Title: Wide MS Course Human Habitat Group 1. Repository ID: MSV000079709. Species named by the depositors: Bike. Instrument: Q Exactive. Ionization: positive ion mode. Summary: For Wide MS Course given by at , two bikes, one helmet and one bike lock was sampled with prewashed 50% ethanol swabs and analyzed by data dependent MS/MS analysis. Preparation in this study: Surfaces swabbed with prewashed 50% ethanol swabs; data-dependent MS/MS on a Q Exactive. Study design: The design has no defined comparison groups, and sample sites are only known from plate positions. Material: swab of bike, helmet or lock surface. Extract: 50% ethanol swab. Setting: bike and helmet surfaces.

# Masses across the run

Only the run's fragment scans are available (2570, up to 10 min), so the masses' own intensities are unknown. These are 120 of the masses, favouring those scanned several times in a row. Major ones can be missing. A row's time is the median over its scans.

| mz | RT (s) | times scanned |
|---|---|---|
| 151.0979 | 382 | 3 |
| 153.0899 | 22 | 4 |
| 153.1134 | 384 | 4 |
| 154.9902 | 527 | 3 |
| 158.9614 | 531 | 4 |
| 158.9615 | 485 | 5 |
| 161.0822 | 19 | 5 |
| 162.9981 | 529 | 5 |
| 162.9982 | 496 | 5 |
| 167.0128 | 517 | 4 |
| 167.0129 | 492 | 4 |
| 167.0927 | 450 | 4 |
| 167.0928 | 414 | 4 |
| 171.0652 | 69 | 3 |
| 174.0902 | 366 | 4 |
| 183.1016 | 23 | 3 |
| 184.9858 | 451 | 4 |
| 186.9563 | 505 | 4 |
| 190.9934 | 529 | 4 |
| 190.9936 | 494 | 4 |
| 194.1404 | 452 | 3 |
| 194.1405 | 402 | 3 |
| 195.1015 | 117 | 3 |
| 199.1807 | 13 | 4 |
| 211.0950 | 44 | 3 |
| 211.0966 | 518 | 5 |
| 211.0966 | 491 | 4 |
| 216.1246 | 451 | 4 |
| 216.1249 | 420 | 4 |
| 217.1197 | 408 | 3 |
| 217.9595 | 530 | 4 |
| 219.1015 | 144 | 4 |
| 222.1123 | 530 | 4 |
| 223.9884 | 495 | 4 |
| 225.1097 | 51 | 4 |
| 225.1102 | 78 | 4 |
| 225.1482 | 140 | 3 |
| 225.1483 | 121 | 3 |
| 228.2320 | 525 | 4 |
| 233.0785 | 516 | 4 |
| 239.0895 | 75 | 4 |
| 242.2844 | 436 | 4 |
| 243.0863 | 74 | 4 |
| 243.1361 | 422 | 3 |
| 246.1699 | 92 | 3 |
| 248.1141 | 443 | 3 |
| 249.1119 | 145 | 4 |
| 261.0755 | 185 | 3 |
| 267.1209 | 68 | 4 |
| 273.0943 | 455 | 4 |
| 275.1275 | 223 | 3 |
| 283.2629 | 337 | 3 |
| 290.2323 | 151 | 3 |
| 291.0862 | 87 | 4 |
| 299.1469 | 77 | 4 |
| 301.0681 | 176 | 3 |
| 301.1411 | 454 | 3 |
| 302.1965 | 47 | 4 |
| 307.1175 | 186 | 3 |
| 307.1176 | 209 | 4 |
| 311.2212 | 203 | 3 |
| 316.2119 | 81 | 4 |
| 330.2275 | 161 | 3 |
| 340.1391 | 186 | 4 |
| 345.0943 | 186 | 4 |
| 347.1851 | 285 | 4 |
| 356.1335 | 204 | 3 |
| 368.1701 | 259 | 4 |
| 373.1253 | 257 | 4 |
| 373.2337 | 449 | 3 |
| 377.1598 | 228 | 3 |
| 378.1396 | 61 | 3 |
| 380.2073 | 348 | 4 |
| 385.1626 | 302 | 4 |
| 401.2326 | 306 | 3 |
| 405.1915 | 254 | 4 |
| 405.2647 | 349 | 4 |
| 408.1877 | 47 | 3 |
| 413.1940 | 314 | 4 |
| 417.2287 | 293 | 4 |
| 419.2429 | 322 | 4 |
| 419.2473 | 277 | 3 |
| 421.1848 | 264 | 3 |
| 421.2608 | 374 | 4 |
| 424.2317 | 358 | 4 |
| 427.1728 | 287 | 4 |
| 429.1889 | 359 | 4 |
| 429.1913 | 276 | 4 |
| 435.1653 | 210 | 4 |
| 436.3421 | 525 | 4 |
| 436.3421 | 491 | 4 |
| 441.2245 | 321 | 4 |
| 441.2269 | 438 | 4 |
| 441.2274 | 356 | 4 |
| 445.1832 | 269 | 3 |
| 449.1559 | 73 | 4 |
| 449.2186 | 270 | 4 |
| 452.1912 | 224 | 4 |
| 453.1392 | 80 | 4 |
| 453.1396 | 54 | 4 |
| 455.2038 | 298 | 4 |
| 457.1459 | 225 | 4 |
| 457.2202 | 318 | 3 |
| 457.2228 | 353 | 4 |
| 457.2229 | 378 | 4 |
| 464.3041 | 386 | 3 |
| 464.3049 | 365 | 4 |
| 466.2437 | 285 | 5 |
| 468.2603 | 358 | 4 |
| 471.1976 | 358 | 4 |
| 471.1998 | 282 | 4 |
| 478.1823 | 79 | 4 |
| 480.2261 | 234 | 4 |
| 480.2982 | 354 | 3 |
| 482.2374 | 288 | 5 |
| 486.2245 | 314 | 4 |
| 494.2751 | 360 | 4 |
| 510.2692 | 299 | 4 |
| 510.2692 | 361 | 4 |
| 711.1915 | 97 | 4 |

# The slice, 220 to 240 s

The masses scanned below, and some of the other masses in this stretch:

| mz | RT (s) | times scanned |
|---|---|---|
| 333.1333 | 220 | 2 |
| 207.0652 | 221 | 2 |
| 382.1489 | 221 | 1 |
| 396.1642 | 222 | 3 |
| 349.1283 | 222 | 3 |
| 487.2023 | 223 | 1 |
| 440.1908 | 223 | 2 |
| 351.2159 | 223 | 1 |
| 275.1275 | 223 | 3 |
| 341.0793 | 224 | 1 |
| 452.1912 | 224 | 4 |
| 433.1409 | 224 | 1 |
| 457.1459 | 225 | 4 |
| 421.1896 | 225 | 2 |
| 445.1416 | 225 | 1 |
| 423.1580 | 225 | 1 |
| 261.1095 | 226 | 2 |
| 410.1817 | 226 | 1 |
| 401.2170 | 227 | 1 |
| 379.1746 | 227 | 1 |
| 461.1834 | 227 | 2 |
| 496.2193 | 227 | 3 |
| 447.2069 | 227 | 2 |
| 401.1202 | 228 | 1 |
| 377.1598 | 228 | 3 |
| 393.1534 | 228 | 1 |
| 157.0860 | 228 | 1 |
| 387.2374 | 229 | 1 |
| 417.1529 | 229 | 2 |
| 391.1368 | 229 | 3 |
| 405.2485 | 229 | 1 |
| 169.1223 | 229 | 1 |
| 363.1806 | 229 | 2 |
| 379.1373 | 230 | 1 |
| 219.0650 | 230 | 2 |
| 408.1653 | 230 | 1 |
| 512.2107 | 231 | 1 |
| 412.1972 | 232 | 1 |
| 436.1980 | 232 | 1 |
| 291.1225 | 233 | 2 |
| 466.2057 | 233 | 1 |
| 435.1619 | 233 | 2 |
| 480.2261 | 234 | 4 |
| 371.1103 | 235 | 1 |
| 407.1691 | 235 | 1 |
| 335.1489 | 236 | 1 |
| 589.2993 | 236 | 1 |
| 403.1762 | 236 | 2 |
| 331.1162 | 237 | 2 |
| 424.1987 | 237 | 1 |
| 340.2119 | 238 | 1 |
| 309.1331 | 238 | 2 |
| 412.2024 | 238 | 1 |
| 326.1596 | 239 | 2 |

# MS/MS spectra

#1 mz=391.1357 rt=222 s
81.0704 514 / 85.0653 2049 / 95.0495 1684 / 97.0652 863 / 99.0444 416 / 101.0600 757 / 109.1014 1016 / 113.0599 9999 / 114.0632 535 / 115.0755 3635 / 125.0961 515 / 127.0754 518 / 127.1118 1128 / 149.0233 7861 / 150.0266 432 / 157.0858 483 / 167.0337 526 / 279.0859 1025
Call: Small ions: 127.1118 C8H15O+, 127.0754 C7H11O2+, 115.0755 C6H11O2+, 113.0599 C6H9O2+, 109.1014 C8H13+, 101.0600 C5H9O2+, 97.0652 C6H9O+, 95.0495 C6H7O+, 85.0653 C5H9O+, 81.0704 C6H9+. Tentative formulas, best first: C15H23N2O10+, score 0.28; C18H24NaO8+, score 0.17.

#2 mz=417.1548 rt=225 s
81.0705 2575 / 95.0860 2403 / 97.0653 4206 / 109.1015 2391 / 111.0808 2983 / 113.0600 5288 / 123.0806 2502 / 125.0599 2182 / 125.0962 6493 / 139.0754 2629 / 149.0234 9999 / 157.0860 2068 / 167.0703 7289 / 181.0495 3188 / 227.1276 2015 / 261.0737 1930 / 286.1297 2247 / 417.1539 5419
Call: Ion formula probably C22H25O8+. A better scan would help confirm this.
Peaks:
- 417.1539: precursor
- 227.1276: C12H19O4+ loss of C10H6O4
- 181.0495: C9H9O4+
- 167.0703: C9H11O3+
- 157.0860: C8H13O3+
- 139.0754: C8H11O2+
- 125.0599: C7H9O2+
- 113.0600: C6H9O2+
- 111.0808: C7H11O+
- 109.1015: C8H13+
- 97.0653: C6H9O+
- 95.0860: C7H11+
- 81.0705: C6H9+

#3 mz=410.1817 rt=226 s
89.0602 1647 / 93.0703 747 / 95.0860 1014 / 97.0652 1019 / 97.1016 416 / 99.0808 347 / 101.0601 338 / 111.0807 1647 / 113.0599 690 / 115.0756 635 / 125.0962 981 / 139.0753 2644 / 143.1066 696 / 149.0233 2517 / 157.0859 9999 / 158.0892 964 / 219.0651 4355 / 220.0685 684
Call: Ion formula probably C20H28NO8+.
Peaks:
- 219.0651: C12H11O4+ loss of C8H17NO4
- 157.0859: C8H13O3+
- 143.1066: C8H15O2+
- 139.0753: C8H11O2+
- 115.0756: C6H11O2+
- 113.0599: C6H9O2+
- 111.0807: C7H11O+
- 97.1016: C7H13+
- 97.0652: C6H9O+
- 95.0860: C7H11+
- 93.0703: C7H9+
- 89.0602: C4H9O2+

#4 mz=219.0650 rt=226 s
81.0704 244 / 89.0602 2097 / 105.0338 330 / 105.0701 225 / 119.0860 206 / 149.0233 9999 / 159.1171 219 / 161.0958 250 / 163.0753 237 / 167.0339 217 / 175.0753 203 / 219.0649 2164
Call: The ion is C12H11O4+.

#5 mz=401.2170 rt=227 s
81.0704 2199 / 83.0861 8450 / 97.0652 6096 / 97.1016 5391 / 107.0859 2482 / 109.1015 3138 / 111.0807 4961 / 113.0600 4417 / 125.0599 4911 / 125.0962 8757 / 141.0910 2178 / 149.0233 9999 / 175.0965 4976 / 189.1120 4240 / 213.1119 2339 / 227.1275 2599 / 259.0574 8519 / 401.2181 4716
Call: Ion formula probably C20H33O8+. A better scan would help confirm this.
Peaks:
- 401.2181: precursor
- 227.1275: C12H19O4+ loss of C8H14O4
- 213.1119: C11H17O4+ loss of C9H16O4
- 189.1120: C9H17O4+
- 175.0965: C8H15O4+
- 141.0910: C8H13O2+
- 125.0599: C7H9O2+
- 113.0600: C6H9O2+
- 111.0807: C7H11O+
- 109.1015: C8H13+
- 107.0859: C8H11+
- 97.1016: C7H13+
- 97.0652: C6H9O+
- 83.0861: C6H11+
- 81.0704: C6H9+

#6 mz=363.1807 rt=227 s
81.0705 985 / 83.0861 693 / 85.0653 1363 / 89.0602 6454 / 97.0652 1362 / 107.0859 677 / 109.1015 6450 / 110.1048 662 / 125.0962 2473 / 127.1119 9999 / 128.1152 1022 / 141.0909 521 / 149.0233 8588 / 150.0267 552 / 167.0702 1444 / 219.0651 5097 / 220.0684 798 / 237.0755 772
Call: Likely formula C20H26O6 ([M+H]+, ion C20H27O6+).
Peaks:
- 237.0755: C12H13O5+ loss of C8H14O
- 219.0651: C12H11O4+ loss of C8H16O2
- 167.0702: C9H11O3+ loss of C11H16O3
- 141.0909: C8H13O2+
- 127.1119: C8H15O+
- 109.1015: C8H13+
- 107.0859: C8H11+
- 97.0652: C6H9O+
- 89.0602: C4H9O2+
- 85.0653: C5H9O+
- 83.0861: C6H11+
- 81.0705: C6H9+

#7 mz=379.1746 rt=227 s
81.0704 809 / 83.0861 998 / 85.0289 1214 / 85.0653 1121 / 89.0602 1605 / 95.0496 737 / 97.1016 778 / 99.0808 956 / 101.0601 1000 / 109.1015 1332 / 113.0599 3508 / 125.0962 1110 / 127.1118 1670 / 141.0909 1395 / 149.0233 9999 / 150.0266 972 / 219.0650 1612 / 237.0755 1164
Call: Ion formula probably C20H27O7+.
Peaks:
- 237.0755: C12H13O5+ loss of C8H14O2
- 219.0650: C12H11O4+ loss of C8H16O3
- 141.0909: C8H13O2+
- 127.1118: C8H15O+
- 113.0599: C6H9O2+
- 109.1015: C8H13+
- 101.0601: C5H9O2+
- 99.0808: C6H11O+
- 97.1016: C7H13+
- 95.0496: C6H7O+
- 89.0602: C4H9O2+
- 85.0653: C5H9O+
- 85.0289: C4H5O2+
- 83.0861: C6H11+
- 81.0704: C6H9+

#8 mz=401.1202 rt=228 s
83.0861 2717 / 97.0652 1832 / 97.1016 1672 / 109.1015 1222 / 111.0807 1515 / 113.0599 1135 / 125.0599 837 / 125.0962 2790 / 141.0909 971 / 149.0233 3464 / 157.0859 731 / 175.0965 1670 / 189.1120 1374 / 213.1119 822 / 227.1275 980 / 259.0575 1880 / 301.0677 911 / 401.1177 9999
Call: Tentative formulas, best first: C19H20F3O6+, score 0.69; C19H22NaO8+, score 0.19. If right, neutral C19H19F3O6, [M+H]+. If C19H20F3O6+: peaks explained: 259.0575 C12H10F3O3+, 227.1275 C12H19O4+, 213.1119 C11H17O4+, 189.1120 C9H17O4+, 175.0965 C8H15O4+, 157.0859 C8H13O3+, 141.0909 C8H13O2+, 113.0599 C6H9O2+, 111.0807 C7H11O+, 109.1015 C8H13+, 97.1016 C7H13+, 97.0652 C6H9O+, 83.0861 C6H11+.

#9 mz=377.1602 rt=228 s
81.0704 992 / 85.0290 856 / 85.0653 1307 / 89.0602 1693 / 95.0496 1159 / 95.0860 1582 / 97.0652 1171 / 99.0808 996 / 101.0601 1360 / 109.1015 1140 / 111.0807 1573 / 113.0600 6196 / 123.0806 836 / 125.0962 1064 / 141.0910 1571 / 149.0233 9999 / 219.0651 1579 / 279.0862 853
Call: Likely formula C20H24O7 ([M+H]+, ion C20H25O7+).
Peaks:
- 279.0862: C14H15O6+ loss of C6H10O
- 219.0651: C12H11O4+ loss of C8H14O3
- 141.0910: C8H13O2+
- 113.0600: C6H9O2+
- 111.0807: C7H11O+
- 109.1015: C8H13+
- 101.0601: C5H9O2+
- 99.0808: C6H11O+
- 97.0652: C6H9O+
- 95.0860: C7H11+
- 95.0496: C6H7O+
- 89.0602: C4H9O2+
- 85.0653: C5H9O+
- 85.0290: C4H5O2+
- 81.0704: C6H9+

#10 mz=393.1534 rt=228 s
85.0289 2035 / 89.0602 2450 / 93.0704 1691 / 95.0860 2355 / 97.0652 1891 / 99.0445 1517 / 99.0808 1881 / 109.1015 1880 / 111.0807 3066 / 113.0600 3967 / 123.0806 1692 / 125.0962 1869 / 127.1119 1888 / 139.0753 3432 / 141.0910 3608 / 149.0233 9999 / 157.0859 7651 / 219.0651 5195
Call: Ion formula probably C20H25O8+. Another ion of the same compound would help confirm this.
Peaks:
- 219.0651: C12H11O4+ loss of C8H14O4
- 157.0859: C8H13O3+
- 141.0910: C8H13O2+
- 139.0753: C8H11O2+
- 127.1119: C8H15O+
- 113.0600: C6H9O2+
- 111.0807: C7H11O+
- 109.1015: C8H13+
- 99.0808: C6H11O+
- 99.0445: C5H7O2+
- 97.0652: C6H9O+
- 95.0860: C7H11+
- 93.0704: C7H9+
- 89.0602: C4H9O2+
- 85.0289: C4H5O2+

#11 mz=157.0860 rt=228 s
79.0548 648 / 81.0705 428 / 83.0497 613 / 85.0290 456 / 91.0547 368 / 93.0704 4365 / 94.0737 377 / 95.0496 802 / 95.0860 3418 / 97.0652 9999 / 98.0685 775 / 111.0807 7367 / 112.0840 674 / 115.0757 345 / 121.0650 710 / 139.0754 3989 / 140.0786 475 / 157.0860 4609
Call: The ion is C8H13O3+.
Peaks:
- 157.0860: precursor
- 139.0754: C8H11O2+ loss of H2O
- 121.0650: C8H9O+ loss of 2 H2O
- 111.0807: C7H11O+ loss of CH2O2
- 97.0652: C6H9O+ loss of C2H4O2
- 95.0860: C7H11+ loss of CH2O3
- 95.0496: C6H7O+ loss of C2H6O2
- 93.0704: C7H9+ loss of CH2O2 + H2O
- 85.0290: C4H5O2+ loss of C4H8O
- 83.0497: C5H7O+ loss of C3H6O2
- 81.0705: C6H9+ loss of C2H4O3
- 79.0548: C6H7+ loss of C2H6O3

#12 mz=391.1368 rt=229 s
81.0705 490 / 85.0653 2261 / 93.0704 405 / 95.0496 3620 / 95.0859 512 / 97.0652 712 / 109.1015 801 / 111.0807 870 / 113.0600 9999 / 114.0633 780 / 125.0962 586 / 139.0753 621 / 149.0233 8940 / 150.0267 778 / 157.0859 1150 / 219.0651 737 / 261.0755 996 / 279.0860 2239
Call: Small ions: 157.0859 C8H13O3+, 113.0600 C6H9O2+, 111.0807 C7H11O+, 109.1015 C8H13+, 97.0652 C6H9O+, 95.0859 C7H11+, 95.0496 C6H7O+, 85.0653 C5H9O+. Tentative formulas, best first: C20H23O8+, score 0.15.

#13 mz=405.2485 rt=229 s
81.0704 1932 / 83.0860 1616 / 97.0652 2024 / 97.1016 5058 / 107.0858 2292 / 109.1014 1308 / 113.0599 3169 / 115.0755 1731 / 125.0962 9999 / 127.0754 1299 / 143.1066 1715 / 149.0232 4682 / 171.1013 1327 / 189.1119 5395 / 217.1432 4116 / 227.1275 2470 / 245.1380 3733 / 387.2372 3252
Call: Ion formula probably C20H37O8+.
Peaks:
- 387.2372: C20H35O7+ loss of H2O
- 245.1380: C12H21O5+ loss of C8H16O3
- 227.1275: C12H19O4+ loss of C8H18O4
- 217.1432: C11H21O4+ loss of C9H16O4
- 189.1119: C9H17O4+
- 171.1013: C9H15O3+
- 143.1066: C8H15O2+
- 127.0754: C7H11O2+
- 115.0755: C6H11O2+
- 113.0599: C6H9O2+
- 109.1014: C8H13+
- 107.0858: C8H11+
- 97.1016: C7H13+
- 97.0652: C6H9O+
- 83.0860: C6H11+
- 81.0704: C6H9+

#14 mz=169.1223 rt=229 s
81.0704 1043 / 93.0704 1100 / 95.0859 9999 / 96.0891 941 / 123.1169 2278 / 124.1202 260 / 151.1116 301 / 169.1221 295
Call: The ion is C10H17O2+.
Peaks:
- 169.1221: precursor
- 123.1169: C9H15+ loss of CH2O2
- 95.0859: C7H11+ loss of C3H6O2
- 93.0704: C7H9+ loss of C3H8O2
- 81.0704: C6H9+ loss of C4H8O2

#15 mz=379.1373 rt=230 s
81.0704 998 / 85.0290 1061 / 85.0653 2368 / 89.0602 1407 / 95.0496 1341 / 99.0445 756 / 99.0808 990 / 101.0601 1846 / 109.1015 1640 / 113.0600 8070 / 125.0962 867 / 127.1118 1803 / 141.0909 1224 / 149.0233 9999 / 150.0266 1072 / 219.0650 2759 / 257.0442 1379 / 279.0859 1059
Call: Small ions: 141.0909 C8H13O2+, 127.1118 C8H15O+, 113.0600 C6H9O2+, 109.1015 C8H13+, 101.0601 C5H9O2+, 99.0808 C6H11O+, 99.0445 C5H7O2+, 95.0496 C6H7O+, 89.0602 C4H9O2+, 85.0653 C5H9O+, 85.0290 C4H5O2+, 81.0704 C6H9+. Tentative formulas, best first: C19H23O8+, score 0.26.

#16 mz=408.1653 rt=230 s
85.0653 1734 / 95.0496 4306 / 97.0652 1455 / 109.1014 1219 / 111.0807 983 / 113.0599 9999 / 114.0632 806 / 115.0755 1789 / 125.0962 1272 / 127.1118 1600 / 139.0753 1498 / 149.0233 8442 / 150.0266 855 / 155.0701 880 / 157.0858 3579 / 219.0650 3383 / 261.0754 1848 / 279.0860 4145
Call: Likely formula C20H22O8 ([M+NH4]+, ion C20H26NO8+).
Peaks:
- 279.0860: C14H15O6+ loss of C6H11NO2
- 261.0754: C14H13O5+ loss of C6H13NO3
- 219.0650: C12H11O4+ loss of C8H15NO4
- 157.0858: C8H13O3+
- 155.0701: C8H11O3+
- 139.0753: C8H11O2+
- 127.1118: C8H15O+
- 115.0755: C6H11O2+
- 113.0599: C6H9O2+
- 111.0807: C7H11O+
- 109.1014: C8H13+
- 97.0652: C6H9O+
- 95.0496: C6H7O+
- 85.0653: C5H9O+

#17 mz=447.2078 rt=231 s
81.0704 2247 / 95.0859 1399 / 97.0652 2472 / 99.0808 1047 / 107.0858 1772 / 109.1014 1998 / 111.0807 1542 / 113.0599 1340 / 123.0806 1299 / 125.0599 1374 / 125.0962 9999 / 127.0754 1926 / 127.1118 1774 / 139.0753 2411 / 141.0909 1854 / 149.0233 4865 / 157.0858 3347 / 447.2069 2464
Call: Small ions: 157.0858 C8H13O3+, 141.0909 C8H13O2+, 127.1118 C8H15O+, 127.0754 C7H11O2+, 125.0599 C7H9O2+, 113.0599 C6H9O2+, 111.0807 C7H11O+, 109.1014 C8H13+, 107.0858 C8H11+, 99.0808 C6H11O+, 97.0652 C6H9O+, 95.0859 C7H11+, 81.0704 C6H9+.

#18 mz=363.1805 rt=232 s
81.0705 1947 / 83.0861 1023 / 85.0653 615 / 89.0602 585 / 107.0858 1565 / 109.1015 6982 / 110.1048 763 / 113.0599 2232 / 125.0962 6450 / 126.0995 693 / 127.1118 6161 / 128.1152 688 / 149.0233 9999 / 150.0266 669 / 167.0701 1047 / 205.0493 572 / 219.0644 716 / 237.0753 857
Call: Likely formula C20H26O6 ([M+H]+, ion C20H27O6+). Class: Benzene and substituted derivatives.
Peaks:
- 237.0753: C12H13O5+ loss of C8H14O
- 219.0644: C12H11O4+ loss of C8H16O2
- 205.0493: C11H9O4+ loss of C9H18O2
- 167.0701: C9H11O3+ loss of C11H16O3
- 127.1118: C8H15O+
- 113.0599: C6H9O2+
- 109.1015: C8H13+
- 107.0858: C8H11+
- 89.0602: C4H9O2+
- 85.0653: C5H9O+
- 83.0861: C6H11+
- 81.0705: C6H9+

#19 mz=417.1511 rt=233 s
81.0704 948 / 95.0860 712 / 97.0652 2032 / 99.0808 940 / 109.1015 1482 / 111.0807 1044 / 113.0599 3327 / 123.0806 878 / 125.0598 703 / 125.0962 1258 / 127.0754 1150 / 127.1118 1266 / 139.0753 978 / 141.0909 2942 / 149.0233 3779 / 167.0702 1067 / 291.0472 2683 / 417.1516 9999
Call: Small ions: 141.0909 C8H13O2+, 127.1118 C8H15O+, 127.0754 C7H11O2+, 125.0598 C7H9O2+, 113.0599 C6H9O2+, 111.0807 C7H11O+, 109.1015 C8H13+, 99.0808 C6H11O+, 97.0652 C6H9O+, 95.0860 C7H11+, 81.0704 C6H9+. Tentative formulas, best first: C17H25N2O10+, score 0.47.

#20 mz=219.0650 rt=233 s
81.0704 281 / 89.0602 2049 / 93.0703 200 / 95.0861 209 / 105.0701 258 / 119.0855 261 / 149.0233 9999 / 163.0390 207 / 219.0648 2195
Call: The ion is C12H11O4+.

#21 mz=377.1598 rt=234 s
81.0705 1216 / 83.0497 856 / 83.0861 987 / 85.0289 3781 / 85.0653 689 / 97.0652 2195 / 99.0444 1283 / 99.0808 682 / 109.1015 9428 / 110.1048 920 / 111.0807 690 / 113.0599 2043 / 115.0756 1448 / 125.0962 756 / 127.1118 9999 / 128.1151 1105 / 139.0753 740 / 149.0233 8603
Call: Likely formula C20H24O7 ([M+H]+, ion C20H25O7+).
Peaks:
- 139.0753: C8H11O2+
- 127.1118: C8H15O+
- 115.0756: C6H11O2+
- 113.0599: C6H9O2+
- 111.0807: C7H11O+
- 109.1015: C8H13+
- 99.0808: C6H11O+
- 99.0444: C5H7O2+
- 97.0652: C6H9O+
- 85.0653: C5H9O+
- 85.0289: C4H5O2+
- 83.0861: C6H11+
- 83.0497: C5H7O+
- 81.0705: C6H9+

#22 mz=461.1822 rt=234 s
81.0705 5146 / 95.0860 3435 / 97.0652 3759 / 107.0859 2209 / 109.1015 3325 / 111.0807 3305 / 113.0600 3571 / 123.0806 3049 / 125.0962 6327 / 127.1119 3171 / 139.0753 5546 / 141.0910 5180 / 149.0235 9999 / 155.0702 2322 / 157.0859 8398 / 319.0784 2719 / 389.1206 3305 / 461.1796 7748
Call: Small ions: 157.0859 C8H13O3+, 155.0702 C8H11O3+, 141.0910 C8H13O2+, 127.1119 C8H15O+, 113.0600 C6H9O2+, 111.0807 C7H11O+, 109.1015 C8H13+, 107.0859 C8H11+, 97.0652 C6H9O+, 95.0860 C7H11+, 81.0705 C6H9+. Tentative formulas, best first: C24H29O9+, score 0.28.

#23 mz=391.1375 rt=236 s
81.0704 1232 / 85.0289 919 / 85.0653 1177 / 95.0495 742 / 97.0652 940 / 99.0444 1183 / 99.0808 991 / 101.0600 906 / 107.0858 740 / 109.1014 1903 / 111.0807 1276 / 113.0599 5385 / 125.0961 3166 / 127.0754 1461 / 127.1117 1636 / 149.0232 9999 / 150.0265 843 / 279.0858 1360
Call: Small ions: 127.1117 C8H15O+, 127.0754 C7H11O2+, 113.0599 C6H9O2+, 111.0807 C7H11O+, 109.1014 C8H13+, 107.0858 C8H11+, 101.0600 C5H9O2+, 99.0808 C6H11O+, 99.0444 C5H7O2+, 97.0652 C6H9O+, 95.0495 C6H7O+, 85.0653 C5H9O+, 85.0289 C4H5O2+, 81.0704 C6H9+. Tentative formulas, best first: C20H23O8+, score 0.48.

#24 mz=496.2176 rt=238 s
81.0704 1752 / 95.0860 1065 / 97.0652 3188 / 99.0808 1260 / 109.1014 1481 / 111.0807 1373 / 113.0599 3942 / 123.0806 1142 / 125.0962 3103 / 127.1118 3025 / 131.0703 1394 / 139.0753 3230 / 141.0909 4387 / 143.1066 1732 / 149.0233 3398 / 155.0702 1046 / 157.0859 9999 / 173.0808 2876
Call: Tentative formulas, best first: C24H34NO10+, score 0.82; C25H38NO5S2+, score 0.09. If right, neutral C24H30O10, [M+NH4]+. If C24H34NO10+: assigned product ions: 173.0808 C8H13O4+, 157.0859 C8H13O3+, 155.0702 C8H11O3+, 143.1066 C8H15O2+, 141.0909 C8H13O2+, 139.0753 C8H11O2+, 131.0703 C6H11O3+, 127.1118 C8H15O+, 113.0599 C6H9O2+, 111.0807 C7H11O+, 109.1014 C8H13+, 99.0808 C6H11O+, 97.0652 C6H9O+, 95.0860 C7H11+, 81.0704 C6H9+.

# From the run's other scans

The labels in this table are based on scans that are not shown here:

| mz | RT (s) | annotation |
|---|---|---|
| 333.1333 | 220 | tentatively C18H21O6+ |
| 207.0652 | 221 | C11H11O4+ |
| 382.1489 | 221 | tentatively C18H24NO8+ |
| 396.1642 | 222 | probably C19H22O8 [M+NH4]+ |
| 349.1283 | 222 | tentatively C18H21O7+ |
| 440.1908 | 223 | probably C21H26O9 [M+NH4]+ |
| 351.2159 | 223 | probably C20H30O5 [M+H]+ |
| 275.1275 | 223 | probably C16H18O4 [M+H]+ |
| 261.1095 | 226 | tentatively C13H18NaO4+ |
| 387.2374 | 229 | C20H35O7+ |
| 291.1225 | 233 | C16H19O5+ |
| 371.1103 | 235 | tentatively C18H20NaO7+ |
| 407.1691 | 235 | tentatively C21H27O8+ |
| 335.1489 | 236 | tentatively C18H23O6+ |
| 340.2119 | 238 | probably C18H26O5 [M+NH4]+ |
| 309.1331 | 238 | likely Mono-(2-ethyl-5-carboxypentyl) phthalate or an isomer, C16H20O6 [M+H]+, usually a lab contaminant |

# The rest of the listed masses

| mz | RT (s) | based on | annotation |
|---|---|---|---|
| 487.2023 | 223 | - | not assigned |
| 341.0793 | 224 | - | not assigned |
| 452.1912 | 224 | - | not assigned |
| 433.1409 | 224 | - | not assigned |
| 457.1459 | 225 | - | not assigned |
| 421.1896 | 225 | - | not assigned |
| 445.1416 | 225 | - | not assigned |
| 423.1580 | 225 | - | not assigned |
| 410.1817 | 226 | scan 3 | tentatively C20H28NO8+ |
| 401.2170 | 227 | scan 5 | tentatively C20H33O8+ |
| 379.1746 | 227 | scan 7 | tentatively C20H27O7+ |
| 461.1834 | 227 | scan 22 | not assigned |
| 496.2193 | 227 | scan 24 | not assigned |
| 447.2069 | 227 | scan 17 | not assigned |
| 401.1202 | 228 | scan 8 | not assigned |
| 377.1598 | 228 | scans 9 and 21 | probably C20H24O7 [M+H]+ |
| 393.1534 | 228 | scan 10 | tentatively C20H25O8+ |
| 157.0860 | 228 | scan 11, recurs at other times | C8H13O3+ (perhaps background, or a peak's tail) |
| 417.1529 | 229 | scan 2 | tentatively C22H25O8+ |
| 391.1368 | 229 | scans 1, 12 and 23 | not assigned |
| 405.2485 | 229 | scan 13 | tentatively C20H37O8+ |
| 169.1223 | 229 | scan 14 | C10H17O2+ |
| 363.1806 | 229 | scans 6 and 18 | probably C20H26O6 [M+H]+ |
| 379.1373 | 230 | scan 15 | not assigned |
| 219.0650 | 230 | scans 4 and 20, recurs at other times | C12H11O4+ (perhaps background, or a peak's tail) |
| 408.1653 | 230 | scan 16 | probably C20H22O8 [M+NH4]+ |
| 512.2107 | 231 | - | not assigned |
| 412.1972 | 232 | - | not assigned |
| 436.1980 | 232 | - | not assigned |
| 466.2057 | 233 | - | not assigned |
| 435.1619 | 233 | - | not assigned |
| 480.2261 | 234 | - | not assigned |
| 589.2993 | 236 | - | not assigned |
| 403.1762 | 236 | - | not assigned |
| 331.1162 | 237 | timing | probably [M+Na]+ of the molecule that gives 309.1331 (likely Mono-(2-ethyl-5-carboxypentyl) phthalate or an isomer), usually a lab contaminant |
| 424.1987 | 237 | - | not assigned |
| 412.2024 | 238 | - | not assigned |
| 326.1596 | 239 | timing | probably [M+NH4]+ of the molecule that gives 309.1331 (likely Mono-(2-ethyl-5-carboxypentyl) phthalate or an isomer), usually a lab contaminant |

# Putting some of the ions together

- At 238 s, 3 masses probably come from one molecule, likely Mono-(2-ethyl-5-carboxypentyl) phthalate or an isomer (C16H20O6), usually a lab contaminant: 309.1331 [M+H]+, 331.1162 [M+Na]+ and 326.1596 [M+NH4]+.